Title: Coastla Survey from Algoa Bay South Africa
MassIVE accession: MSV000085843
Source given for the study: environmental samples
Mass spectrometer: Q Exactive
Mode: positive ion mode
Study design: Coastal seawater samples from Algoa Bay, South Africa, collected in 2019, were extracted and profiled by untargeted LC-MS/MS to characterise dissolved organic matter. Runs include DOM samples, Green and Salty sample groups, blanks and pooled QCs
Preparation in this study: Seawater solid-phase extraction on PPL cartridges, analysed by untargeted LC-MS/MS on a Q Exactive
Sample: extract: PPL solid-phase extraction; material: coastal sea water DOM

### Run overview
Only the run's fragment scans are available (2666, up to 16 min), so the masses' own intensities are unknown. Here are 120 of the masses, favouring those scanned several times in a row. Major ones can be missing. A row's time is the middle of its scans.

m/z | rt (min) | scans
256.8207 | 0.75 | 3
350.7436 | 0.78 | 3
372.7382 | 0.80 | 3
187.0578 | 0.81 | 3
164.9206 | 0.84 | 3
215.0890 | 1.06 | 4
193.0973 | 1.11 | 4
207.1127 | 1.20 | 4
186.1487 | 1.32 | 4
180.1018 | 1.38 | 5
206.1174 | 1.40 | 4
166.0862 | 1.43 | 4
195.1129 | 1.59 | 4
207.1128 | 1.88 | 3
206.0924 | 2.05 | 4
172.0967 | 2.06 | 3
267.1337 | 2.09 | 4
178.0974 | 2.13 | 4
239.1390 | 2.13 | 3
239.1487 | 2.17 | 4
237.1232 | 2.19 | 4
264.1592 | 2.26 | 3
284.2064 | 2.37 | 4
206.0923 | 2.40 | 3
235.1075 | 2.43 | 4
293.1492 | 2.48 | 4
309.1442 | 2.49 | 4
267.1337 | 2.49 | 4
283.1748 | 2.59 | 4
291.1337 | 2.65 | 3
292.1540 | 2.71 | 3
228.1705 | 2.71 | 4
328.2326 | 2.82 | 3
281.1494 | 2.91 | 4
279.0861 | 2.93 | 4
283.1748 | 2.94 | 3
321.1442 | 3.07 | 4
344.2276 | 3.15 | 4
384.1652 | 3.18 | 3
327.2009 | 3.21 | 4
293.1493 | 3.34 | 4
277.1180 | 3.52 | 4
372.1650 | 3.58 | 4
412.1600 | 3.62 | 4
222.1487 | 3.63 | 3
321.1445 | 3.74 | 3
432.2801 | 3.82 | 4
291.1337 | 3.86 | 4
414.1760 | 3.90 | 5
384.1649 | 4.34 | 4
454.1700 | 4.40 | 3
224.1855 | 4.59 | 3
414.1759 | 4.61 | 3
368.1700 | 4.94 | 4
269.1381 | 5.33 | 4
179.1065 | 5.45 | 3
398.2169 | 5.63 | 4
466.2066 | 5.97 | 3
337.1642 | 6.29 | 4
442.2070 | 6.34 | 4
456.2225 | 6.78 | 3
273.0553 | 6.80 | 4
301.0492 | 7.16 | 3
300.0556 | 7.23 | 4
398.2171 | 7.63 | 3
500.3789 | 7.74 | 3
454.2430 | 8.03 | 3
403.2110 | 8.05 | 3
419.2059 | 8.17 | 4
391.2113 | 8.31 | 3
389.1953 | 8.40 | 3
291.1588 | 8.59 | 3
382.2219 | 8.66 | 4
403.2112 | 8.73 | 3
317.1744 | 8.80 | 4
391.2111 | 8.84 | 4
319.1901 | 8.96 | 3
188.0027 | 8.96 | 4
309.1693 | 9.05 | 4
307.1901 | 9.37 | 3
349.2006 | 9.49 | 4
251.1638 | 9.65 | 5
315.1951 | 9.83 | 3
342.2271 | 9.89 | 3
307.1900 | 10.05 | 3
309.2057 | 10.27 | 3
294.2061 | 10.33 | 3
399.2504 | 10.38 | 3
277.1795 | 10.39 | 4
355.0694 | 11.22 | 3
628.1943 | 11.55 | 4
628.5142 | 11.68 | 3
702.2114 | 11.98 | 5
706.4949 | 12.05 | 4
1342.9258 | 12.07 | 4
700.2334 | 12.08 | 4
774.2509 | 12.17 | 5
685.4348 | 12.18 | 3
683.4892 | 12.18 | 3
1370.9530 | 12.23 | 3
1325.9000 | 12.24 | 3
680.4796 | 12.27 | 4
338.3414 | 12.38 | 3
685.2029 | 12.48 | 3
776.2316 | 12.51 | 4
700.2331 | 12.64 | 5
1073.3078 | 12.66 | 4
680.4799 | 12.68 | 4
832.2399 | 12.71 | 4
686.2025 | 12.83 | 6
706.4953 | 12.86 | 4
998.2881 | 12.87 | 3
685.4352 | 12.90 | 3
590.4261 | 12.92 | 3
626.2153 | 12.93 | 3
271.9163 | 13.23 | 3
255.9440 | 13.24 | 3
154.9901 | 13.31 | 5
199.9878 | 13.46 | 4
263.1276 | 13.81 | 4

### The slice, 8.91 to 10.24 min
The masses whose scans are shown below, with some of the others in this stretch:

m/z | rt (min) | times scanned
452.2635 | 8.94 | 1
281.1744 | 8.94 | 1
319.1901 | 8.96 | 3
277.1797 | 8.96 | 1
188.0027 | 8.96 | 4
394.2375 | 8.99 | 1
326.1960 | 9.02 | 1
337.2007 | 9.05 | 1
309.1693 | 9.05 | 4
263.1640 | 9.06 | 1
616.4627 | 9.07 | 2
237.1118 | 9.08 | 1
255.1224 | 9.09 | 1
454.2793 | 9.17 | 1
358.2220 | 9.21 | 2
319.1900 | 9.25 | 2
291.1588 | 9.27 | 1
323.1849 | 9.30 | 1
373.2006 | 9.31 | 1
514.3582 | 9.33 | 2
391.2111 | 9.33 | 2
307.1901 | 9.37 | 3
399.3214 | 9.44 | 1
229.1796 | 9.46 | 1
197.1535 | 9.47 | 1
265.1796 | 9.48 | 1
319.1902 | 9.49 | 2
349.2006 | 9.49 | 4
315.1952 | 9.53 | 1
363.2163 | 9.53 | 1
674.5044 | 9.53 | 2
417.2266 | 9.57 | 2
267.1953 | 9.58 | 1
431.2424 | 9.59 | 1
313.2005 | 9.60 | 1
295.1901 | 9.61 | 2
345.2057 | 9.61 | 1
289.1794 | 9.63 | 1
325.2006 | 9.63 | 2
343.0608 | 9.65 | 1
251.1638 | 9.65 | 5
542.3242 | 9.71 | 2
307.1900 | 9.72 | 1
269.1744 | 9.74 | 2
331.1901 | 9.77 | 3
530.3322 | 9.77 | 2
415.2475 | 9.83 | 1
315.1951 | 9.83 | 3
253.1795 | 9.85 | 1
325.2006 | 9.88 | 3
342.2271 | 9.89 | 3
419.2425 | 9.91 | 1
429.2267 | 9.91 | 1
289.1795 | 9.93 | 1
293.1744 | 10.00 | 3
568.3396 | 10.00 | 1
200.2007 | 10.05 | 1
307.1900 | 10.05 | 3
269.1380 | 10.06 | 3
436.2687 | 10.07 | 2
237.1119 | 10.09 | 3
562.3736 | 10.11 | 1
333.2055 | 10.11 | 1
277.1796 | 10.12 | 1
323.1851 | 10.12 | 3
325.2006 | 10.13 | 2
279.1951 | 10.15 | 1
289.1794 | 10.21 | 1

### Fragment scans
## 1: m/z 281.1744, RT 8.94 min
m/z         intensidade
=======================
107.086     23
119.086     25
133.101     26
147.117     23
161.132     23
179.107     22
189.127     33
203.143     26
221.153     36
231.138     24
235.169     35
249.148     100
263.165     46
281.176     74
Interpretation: Composition C16H25O4+; not identified further. Confidence 1.00.
Peaks:
107.086 C8H11+
119.086 C9H11+
147.117 C11H15+
161.132 C12H17+
179.107 C11H15O2+
189.127 C13H17O+
203.143 C14H19O+
221.153 C14H21O2+
231.138 C15H19O2+
235.169 C15H23O2+
249.148 C15H21O3+
263.165 C16H23O3+
281.176 precursor

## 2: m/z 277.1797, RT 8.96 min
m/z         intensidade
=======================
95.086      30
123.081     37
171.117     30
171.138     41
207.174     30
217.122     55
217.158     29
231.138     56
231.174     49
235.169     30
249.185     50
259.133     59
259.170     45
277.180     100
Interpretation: Composition C17H25O3+; not identified further. Confidence 0.99.
Peaks:
95.086 C7H11+
171.117 C13H15+
171.138 C10H19O2+
207.174 C14H23O+
217.122 C14H17O2+
217.158 C15H21O+
231.138 C15H19O2+
231.174 C16H23O+
235.169 C15H23O2+
249.185 C16H25O2+
259.170 C17H23O2+
277.180 precursor

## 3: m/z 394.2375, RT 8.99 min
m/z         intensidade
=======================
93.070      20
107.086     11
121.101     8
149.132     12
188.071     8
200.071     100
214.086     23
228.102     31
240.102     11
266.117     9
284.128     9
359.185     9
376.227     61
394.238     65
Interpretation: Composition C25H32NO3+; not identified further. Confidence 1.00.
Peaks:
93.070 C7H9+
107.086 C8H11+
149.132 C11H17+
188.071 C11H10NO2+
200.071 C12H10NO2+
214.086 C13H12NO2+
228.102 C14H14NO2+
240.102 C15H14NO2+
266.117 C17H16NO2+
284.128 C17H18NO3+
376.227 C25H30NO2+
394.238 precursor

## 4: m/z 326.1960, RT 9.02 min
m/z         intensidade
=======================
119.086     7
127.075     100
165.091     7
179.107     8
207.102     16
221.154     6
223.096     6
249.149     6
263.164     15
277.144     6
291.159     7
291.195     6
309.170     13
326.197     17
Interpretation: Ion C17H28NO5+, likely [M+NH4]+ of C17H24O5; structure open. Confidence 0.89.
Peaks:
119.086 C9H11+
127.075 C7H11O2+
165.091 C10H13O2+
179.107 C11H15O2+
207.102 C12H15O3+
221.154 C14H21O2+
223.096 C12H15O4+
249.149 C15H21O3+
263.164 C16H23O3+
277.144 C16H21O4+
291.159 C17H23O4+
309.170 C17H25O5+
326.197 precursor

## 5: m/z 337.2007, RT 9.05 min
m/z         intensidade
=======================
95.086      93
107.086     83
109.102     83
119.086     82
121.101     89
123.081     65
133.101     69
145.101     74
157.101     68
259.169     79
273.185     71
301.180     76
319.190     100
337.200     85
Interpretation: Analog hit: Verrucarol | CC1=CC2OC3CC(O)C(C)(C2(CO)CC1)C31CO1 | [M+H]+ | delta +70.0419 | +C4H6O. Likely C19H28O5, observed as [M+H]+. The formula is firmer than the structure.
Peaks:
95.086 C7H11+
107.086 C8H11+
109.102 C8H13+
119.086 C9H11+
157.101 C12H13+
259.169 C17H23O2+
273.185 C18H25O2+
301.180 C19H25O3+
319.190 C19H27O4+
337.200 precursor

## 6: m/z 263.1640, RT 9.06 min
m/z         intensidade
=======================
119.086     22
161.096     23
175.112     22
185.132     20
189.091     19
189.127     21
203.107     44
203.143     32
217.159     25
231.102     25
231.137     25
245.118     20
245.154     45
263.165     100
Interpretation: Composition C16H23O3+; not identified further. Confidence 1.00.
Peaks:
119.086 C9H11+
175.112 C12H15O+
185.132 C14H17+
189.091 C12H13O2+
189.127 C13H17O+
203.107 C13H15O2+
203.143 C14H19O+
217.159 C15H21O+
231.137 C15H19O2+
245.154 C16H21O2+
263.165 precursor

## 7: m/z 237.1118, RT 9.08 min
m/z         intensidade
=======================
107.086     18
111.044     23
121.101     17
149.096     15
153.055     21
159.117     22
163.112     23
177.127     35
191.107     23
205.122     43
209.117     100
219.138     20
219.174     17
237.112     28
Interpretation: Composition C13H17O4+; not identified further. Confidence 0.99.
Peaks:
107.086 C8H11+
111.044 C6H7O2+
149.096 C10H13O+
153.055 C8H9O3+
159.117 C12H15+
163.112 C11H15O+
191.107 C12H15O2+
209.117 C12H17O3+
237.112 precursor

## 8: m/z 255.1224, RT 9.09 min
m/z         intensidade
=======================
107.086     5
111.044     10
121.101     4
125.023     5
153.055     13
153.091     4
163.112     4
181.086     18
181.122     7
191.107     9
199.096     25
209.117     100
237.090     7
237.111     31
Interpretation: Ion C13H19O5+, likely [M+H]+ of C13H18O5; structure open. Confidence 0.90.
Peaks:
107.086 C8H11+
111.044 C6H7O2+
125.023 C6H5O3+
153.055 C8H9O3+
153.091 C9H13O2+
181.086 C10H13O3+
181.122 C11H17O2+
191.107 C12H15O2+
199.096 C10H15O4+
209.117 C12H17O3+
237.111 C13H17O4+
Ranked candidates for C13H18O5 [M+H]+:
CC(=O)C(CC(=O)O)C1=C(O)CC(C)(C)CC1=O 0.25
CC1(C)CC(=O)C(=C(O)CCCC(=O)O)C(=O)C1 0.22
CC1(C)CC2(C)CC(=O)C1C(C(=O)O)C2C(=O)O 0.09
none of these 0.44

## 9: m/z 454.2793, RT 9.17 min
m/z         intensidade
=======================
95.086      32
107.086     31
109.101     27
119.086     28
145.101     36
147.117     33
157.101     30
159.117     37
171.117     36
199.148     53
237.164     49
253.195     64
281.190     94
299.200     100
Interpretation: Ion C24H40NO7+, likely [M+NH4]+ of C24H36O7; structure open. Confidence 0.92.
Peaks:
95.086 C7H11+
107.086 C8H11+
109.101 C8H13+
119.086 C9H11+
147.117 C11H15+
157.101 C12H13+
159.117 C12H15+
171.117 C13H15+
199.148 C15H19+
237.164 C18H21+

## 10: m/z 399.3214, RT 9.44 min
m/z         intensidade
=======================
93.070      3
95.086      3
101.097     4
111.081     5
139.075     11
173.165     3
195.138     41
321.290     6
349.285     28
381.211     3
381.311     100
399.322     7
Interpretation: Ion C22H43N2O4+, likely [M+H]+ of C22H42N2O4; structure open. Confidence 0.91.
Peaks:
111.081 C7H11O+
139.075 C8H11O2+
195.138 C12H19O2+
321.290 C20H37N2O+
349.285 C21H37N2O2+
381.311 C22H41N2O3+
399.322 precursor

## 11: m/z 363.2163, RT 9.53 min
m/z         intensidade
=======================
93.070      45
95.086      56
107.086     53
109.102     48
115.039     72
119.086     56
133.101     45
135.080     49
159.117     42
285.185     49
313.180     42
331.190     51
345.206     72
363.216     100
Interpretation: Ion C21H31O5+, likely [M+H]+ of C21H30O5; structure open. Confidence 0.84.
Peaks:
93.070 C7H9+
95.086 C7H11+
107.086 C8H11+
109.102 C8H13+
115.039 C5H7O3+
119.086 C9H11+
159.117 C12H15+
285.185 C19H25O2+
313.180 C20H25O3+
331.190 C20H27O4+
345.206 C21H29O4+
363.216 precursor

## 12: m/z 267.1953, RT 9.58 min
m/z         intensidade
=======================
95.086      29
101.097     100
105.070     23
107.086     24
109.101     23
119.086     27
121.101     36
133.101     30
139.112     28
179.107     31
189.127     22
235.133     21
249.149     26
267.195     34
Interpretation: Composition C16H27O3+; not identified further. Confidence 0.99.
Peaks:
95.086 C7H11+
101.097 C6H13O+
105.070 C8H9+
107.086 C8H11+
109.101 C8H13+
119.086 C9H11+
139.112 C9H15O+
179.107 C11H15O2+
189.127 C13H17O+
267.195 precursor

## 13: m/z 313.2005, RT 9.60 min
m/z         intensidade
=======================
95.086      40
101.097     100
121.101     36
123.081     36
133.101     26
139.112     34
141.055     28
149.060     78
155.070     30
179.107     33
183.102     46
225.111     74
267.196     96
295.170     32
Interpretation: Best ion formula, uncertain: C17H29O5+. Confidence 0.86.
Peaks:
95.086 C7H11+
101.097 C6H13O+
139.112 C9H15O+
141.055 C7H9O3+
149.060 C9H9O2+
155.070 C8H11O3+
179.107 C11H15O2+
183.102 C10H15O3+
267.196 C16H27O3+

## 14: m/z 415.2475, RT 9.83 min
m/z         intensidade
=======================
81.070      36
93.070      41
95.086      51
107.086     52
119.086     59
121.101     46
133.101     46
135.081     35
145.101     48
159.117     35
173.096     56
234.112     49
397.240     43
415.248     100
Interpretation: Composition C25H35O5+; not identified further. Confidence 1.00.
Peaks:
81.070 C6H9+
93.070 C7H9+
95.086 C7H11+
107.086 C8H11+
119.086 C9H11+
159.117 C12H15+
415.248 precursor

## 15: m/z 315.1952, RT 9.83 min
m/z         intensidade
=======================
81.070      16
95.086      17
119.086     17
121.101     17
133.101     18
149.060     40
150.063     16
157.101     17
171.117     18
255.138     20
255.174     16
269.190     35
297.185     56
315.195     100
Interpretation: Composition C20H27O3+; not identified further. Confidence 1.00.
Peaks:
81.070 C6H9+
95.086 C7H11+
119.086 C9H11+
149.060 C9H9O2+
157.101 C12H13+
171.117 C13H15+
255.138 C17H19O2+
255.174 C18H23O+
269.190 C19H25O+
297.185 C20H25O2+
315.195 precursor

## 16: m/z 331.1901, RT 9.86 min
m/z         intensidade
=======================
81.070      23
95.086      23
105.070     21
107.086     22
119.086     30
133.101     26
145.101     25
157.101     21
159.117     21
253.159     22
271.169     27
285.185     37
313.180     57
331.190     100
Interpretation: Composition C20H27O4+; not identified further. Confidence 1.00.
Peaks:
81.070 C6H9+
95.086 C7H11+
105.070 C8H9+
107.086 C8H11+
119.086 C9H11+
157.101 C12H13+
159.117 C12H15+
253.159 C18H21O+
271.169 C18H23O2+
285.185 C19H25O2+
313.180 C20H25O3+
331.190 precursor

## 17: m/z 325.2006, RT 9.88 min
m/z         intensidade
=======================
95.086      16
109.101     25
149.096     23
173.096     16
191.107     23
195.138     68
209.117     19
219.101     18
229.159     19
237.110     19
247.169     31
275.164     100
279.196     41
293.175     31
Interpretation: Composition C18H29O5+; not identified further. Confidence 1.00.
Peaks:
95.086 C7H11+
109.101 C8H13+
149.096 C10H13O+
191.107 C12H15O2+
195.138 C12H19O2+
209.117 C12H17O3+
229.159 C16H21O+
247.169 C16H23O2+
275.164 C17H23O3+
279.196 C17H27O3+
293.175 C17H25O4+

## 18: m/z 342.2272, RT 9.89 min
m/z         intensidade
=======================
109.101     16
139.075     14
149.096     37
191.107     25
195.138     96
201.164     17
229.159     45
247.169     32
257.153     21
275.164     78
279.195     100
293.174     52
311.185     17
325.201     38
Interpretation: Ion C18H32NO5+, likely [M+NH4]+ of C18H28O5; structure open. Confidence 0.96.
Peaks:
109.101 C8H13+
139.075 C8H11O2+
149.096 C10H13O+
195.138 C12H19O2+
201.164 C15H21+
229.159 C16H21O+
247.169 C16H23O2+
257.153 C17H21O2+
275.164 C17H23O3+
279.195 C17H27O3+
293.174 C17H25O4+
311.185 C17H27O5+
325.201 C18H29O5+

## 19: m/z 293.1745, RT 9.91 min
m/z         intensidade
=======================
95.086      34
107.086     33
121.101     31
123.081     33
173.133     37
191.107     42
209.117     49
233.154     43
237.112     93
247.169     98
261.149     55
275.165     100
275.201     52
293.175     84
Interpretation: Composition C17H25O4+; not identified further. Confidence 1.00.
Peaks:
95.086 C7H11+
107.086 C8H11+
173.133 C13H17+
191.107 C12H15O2+
209.117 C12H17O3+
233.154 C15H21O2+
237.112 C13H17O4+
247.169 C16H23O2+
261.149 C16H21O3+
275.165 C17H23O3+
293.175 precursor

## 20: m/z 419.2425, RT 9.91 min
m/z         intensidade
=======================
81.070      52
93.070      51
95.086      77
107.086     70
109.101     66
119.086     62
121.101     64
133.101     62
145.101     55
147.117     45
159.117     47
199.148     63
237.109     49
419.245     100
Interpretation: Composition C24H35O6+; not identified further. Confidence 0.99.
Peaks:
81.070 C6H9+
93.070 C7H9+
95.086 C7H11+
107.086 C8H11+
109.101 C8H13+
119.086 C9H11+
147.117 C11H15+
159.117 C12H15+
199.148 C15H19+
419.245 precursor

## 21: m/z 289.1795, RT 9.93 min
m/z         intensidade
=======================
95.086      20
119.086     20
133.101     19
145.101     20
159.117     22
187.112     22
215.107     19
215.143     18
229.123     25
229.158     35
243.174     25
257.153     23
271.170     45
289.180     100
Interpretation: Composition C18H25O3+; not identified further. Confidence 1.00.
Peaks:
95.086 C7H11+
119.086 C9H11+
159.117 C12H15+
187.112 C13H15O+
215.107 C14H15O2+
215.143 C15H19O+
229.123 C15H17O2+
229.158 C16H21O+
243.174 C17H23O+
257.153 C17H21O2+
271.170 C18H23O2+
289.180 precursor

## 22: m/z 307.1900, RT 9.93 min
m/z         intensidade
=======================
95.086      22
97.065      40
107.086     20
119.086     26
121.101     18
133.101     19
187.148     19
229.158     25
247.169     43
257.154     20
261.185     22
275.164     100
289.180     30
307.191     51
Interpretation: Composition C18H27O4+; not identified further. Confidence 1.00.
Peaks:
95.086 C7H11+
97.065 C6H9O+
107.086 C8H11+
119.086 C9H11+
187.148 C14H19+
229.158 C16H21O+
247.169 C16H23O2+
257.154 C17H21O2+
261.185 C17H25O2+
275.164 C17H23O3+
289.180 C18H25O3+
307.191 precursor

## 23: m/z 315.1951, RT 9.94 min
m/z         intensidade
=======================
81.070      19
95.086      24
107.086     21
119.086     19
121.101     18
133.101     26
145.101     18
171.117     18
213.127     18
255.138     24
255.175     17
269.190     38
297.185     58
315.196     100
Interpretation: Composition C20H27O3+; not identified further. Confidence 0.99.
Peaks:
81.070 C6H9+
95.086 C7H11+
107.086 C8H11+
119.086 C9H11+
171.117 C13H15+
213.127 C15H17O+
255.138 C17H19O2+
255.175 C18H23O+
269.190 C19H25O+
297.185 C20H25O2+
315.196 precursor

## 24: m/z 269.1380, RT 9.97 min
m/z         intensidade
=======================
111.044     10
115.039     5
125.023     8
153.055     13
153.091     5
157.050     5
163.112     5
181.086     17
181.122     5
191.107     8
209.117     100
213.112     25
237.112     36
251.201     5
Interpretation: Composition C14H21O5+; not identified further. Confidence 1.00.
Peaks:
111.044 C6H7O2+
115.039 C5H7O3+
125.023 C6H5O3+
153.055 C8H9O3+
153.091 C9H13O2+
157.050 C7H9O4+
163.112 C11H15O+
181.086 C10H13O3+
181.122 C11H17O2+
191.107 C12H15O2+
209.117 C12H17O3+
213.112 C11H17O4+
237.112 C13H17O4+

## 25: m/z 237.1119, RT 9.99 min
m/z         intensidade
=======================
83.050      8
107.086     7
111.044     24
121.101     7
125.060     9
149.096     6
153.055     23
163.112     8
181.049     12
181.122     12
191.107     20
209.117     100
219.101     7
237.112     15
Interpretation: Composition C13H17O4+; not identified further. Confidence 0.99.
Peaks:
83.050 C5H7O+
107.086 C8H11+
111.044 C6H7O2+
125.060 C7H9O2+
149.096 C10H13O+
153.055 C8H9O3+
163.112 C11H15O+
181.049 C9H9O4+
181.122 C11H17O2+
191.107 C12H15O2+
209.117 C12H17O3+
219.101 C13H15O3+
237.112 precursor

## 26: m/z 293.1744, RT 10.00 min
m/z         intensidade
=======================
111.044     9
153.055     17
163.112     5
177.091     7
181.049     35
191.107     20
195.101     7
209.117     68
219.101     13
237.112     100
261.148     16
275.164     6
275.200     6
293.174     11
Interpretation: Composition C17H25O4+; not identified further. Confidence 0.99.
Peaks:
111.044 C6H7O2+
153.055 C8H9O3+
163.112 C11H15O+
177.091 C11H13O2+
181.049 C9H9O4+
191.107 C12H15O2+
195.101 C11H15O3+
209.117 C12H17O3+
219.101 C13H15O3+
237.112 C13H17O4+
261.148 C16H21O3+
275.164 C17H23O3+
293.174 precursor

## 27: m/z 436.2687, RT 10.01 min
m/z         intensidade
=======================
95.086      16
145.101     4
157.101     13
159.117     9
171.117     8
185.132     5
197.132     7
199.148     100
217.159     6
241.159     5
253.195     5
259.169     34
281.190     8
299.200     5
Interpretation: Ion C24H38NO6+, likely [M+NH4]+ of C24H34O6; structure open. Confidence 1.00.
Peaks:
95.086 C7H11+
157.101 C12H13+
159.117 C12H15+
171.117 C13H15+
185.132 C14H17+
197.132 C15H17+
199.148 C15H19+
217.159 C15H21O+
241.159 C17H21O+
253.195 C19H25+
259.169 C17H23O2+
299.200 C20H27O2+

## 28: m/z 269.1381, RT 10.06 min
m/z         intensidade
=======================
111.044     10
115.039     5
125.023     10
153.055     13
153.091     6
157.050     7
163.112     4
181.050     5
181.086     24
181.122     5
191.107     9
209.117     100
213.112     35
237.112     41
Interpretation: Composition C14H21O5+; not identified further. Confidence 1.00.
Peaks:
111.044 C6H7O2+
115.039 C5H7O3+
125.023 C6H5O3+
153.055 C8H9O3+
153.091 C9H13O2+
157.050 C7H9O4+
163.112 C11H15O+
181.050 C9H9O4+
181.086 C10H13O3+
181.122 C11H17O2+
191.107 C12H15O2+
209.117 C12H17O3+
213.112 C11H17O4+
237.112 C13H17O4+

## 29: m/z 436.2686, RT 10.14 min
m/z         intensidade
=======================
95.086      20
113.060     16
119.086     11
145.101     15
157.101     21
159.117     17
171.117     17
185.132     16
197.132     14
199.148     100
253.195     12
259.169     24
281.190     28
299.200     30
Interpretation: Ion C24H38NO6+, likely [M+NH4]+ of C24H34O6; structure open. Confidence 0.99. Likely class: Prenol lipids.
Peaks:
95.086 C7H11+
113.060 C6H9O2+
119.086 C9H11+
157.101 C12H13+
159.117 C12H15+
171.117 C13H15+
185.132 C14H17+
197.132 C15H17+
199.148 C15H19+
253.195 C19H25+
259.169 C17H23O2+
299.200 C20H27O2+

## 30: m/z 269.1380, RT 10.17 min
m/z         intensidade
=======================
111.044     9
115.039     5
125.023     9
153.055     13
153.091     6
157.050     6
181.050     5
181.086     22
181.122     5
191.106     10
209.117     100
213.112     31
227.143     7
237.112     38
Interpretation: Composition C14H21O5+; not identified further. Confidence 1.00.
Peaks:
111.044 C6H7O2+
115.039 C5H7O3+
125.023 C6H5O3+
153.055 C8H9O3+
153.091 C9H13O2+
157.050 C7H9O4+
181.050 C9H9O4+
181.086 C10H13O3+
181.122 C11H17O2+
191.106 C12H15O2+
209.117 C12H17O3+
213.112 C11H17O4+
237.112 C13H17O4+

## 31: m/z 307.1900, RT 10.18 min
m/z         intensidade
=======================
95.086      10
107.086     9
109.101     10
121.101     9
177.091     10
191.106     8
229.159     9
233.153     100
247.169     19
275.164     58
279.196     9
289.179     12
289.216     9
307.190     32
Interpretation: Composition C18H27O4+; not identified further. Confidence 1.00.
Peaks:
95.086 C7H11+
107.086 C8H11+
109.101 C8H13+
177.091 C11H13O2+
191.106 C12H15O2+
229.159 C16H21O+
233.153 C15H21O2+
247.169 C16H23O2+
275.164 C17H23O3+
279.196 C17H27O3+
289.179 C18H25O3+
307.190 precursor

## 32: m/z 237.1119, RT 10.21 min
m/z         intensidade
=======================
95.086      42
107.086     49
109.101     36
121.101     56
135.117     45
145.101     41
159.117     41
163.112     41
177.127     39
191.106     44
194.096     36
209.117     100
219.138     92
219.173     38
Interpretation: Composition C13H17O4+; not identified further. Confidence 1.00.
Peaks:
95.086 C7H11+
107.086 C8H11+
109.101 C8H13+
135.117 C10H15+
159.117 C12H15+
163.112 C11H15O+
191.106 C12H15O2+
209.117 C12H17O3+

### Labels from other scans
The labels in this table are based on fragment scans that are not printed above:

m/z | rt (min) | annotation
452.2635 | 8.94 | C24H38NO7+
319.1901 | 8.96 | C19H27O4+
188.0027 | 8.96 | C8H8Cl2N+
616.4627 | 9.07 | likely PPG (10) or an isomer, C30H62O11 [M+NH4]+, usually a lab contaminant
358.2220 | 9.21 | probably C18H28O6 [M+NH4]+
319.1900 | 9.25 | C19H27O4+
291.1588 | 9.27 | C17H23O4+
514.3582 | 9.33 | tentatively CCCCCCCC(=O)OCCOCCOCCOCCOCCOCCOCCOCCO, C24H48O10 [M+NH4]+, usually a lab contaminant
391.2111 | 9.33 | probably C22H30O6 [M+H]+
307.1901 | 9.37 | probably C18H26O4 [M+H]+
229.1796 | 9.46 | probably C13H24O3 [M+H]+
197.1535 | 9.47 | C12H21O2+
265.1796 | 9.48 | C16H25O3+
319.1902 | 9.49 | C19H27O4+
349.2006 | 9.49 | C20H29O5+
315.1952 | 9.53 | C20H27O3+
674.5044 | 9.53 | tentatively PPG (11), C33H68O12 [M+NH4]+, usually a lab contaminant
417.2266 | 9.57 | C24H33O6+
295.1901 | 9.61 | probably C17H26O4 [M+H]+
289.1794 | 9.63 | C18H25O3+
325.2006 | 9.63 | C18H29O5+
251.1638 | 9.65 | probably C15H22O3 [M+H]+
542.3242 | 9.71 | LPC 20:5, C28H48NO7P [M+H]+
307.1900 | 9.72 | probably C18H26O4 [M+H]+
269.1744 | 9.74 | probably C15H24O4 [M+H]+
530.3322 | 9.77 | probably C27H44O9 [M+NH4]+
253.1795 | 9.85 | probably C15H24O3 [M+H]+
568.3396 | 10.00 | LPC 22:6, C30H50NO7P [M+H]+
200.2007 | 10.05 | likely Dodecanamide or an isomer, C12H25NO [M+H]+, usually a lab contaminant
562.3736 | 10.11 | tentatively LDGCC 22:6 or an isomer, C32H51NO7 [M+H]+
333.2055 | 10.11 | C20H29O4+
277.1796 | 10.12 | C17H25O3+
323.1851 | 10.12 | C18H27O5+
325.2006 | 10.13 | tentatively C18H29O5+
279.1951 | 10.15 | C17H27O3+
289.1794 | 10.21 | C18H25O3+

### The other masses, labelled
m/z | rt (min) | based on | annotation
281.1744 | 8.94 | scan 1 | C16H25O4+
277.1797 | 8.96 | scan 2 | C17H25O3+
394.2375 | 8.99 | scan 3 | C25H32NO3+
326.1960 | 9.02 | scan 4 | probably C17H24O5 [M+NH4]+
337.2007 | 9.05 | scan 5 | probably C19H28O5 [M+H]+
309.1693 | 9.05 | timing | probably [M+H]+ of the molecule that gives 326.1960 (C17H24O5)
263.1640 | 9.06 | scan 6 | C16H23O3+
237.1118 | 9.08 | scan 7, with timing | probably [M+H-H2O]+ of the molecule that gives 255.1224 (C13H18O5)
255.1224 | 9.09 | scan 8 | probably C13H18O5 [M+H]+
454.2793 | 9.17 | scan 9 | probably C24H36O7 [M+NH4]+
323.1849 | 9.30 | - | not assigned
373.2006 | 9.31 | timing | probably [M+H-H2O]+ of the molecule that gives 391.2111 (C22H30O6)
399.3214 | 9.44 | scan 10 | probably C22H42N2O4 [M+H]+
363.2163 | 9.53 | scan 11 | probably C21H30O5 [M+H]+
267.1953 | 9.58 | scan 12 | C16H27O3+
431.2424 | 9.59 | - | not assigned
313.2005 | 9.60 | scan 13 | tentatively C17H29O5+
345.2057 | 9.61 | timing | probably [M+H-H2O]+ of the molecule that gives 363.2163 (C21H30O5)
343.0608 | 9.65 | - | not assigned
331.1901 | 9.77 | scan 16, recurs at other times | C20H27O4+ (perhaps background, or a peak's tail)
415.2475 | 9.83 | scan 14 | C25H35O5+
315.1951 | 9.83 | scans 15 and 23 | C20H27O3+
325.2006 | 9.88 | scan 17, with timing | probably [M+H]+ of the molecule that gives 342.2271 (C18H28O5)
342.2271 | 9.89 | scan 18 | probably C18H28O5 [M+NH4]+
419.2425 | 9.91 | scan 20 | C24H35O6+
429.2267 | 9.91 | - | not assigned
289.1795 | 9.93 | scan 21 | C18H25O3+
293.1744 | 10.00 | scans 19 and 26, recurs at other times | C17H25O4+ (perhaps background, or a peak's tail)
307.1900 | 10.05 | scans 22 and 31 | C18H27O4+
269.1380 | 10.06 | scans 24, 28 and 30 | C14H21O5+
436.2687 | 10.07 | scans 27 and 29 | probably C24H34O6 [M+NH4]+
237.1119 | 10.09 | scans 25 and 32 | C13H17O4+

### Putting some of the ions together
- At 9.02 min, 2 masses probably come from one molecule, C17H24O5: 326.1960 [M+NH4]+ and 309.1693 [M+H]+.
- At 9.09 min, 2 masses probably come from one molecule, C13H18O5: 255.1224 [M+H]+ and 237.1118 [M+H-H2O]+.
- At 9.33 min, 2 masses probably come from one molecule, C22H30O6: 391.2111 [M+H]+ and 373.2006 [M+H-H2O]+.
- At 9.53 min, 2 masses probably come from one molecule, C21H30O5: 363.2163 [M+H]+ and 345.2057 [M+H-H2O]+.
- At 9.89 min, 2 masses probably come from one molecule, C18H28O5: 342.2271 [M+NH4]+ and 325.2006 [M+H]+.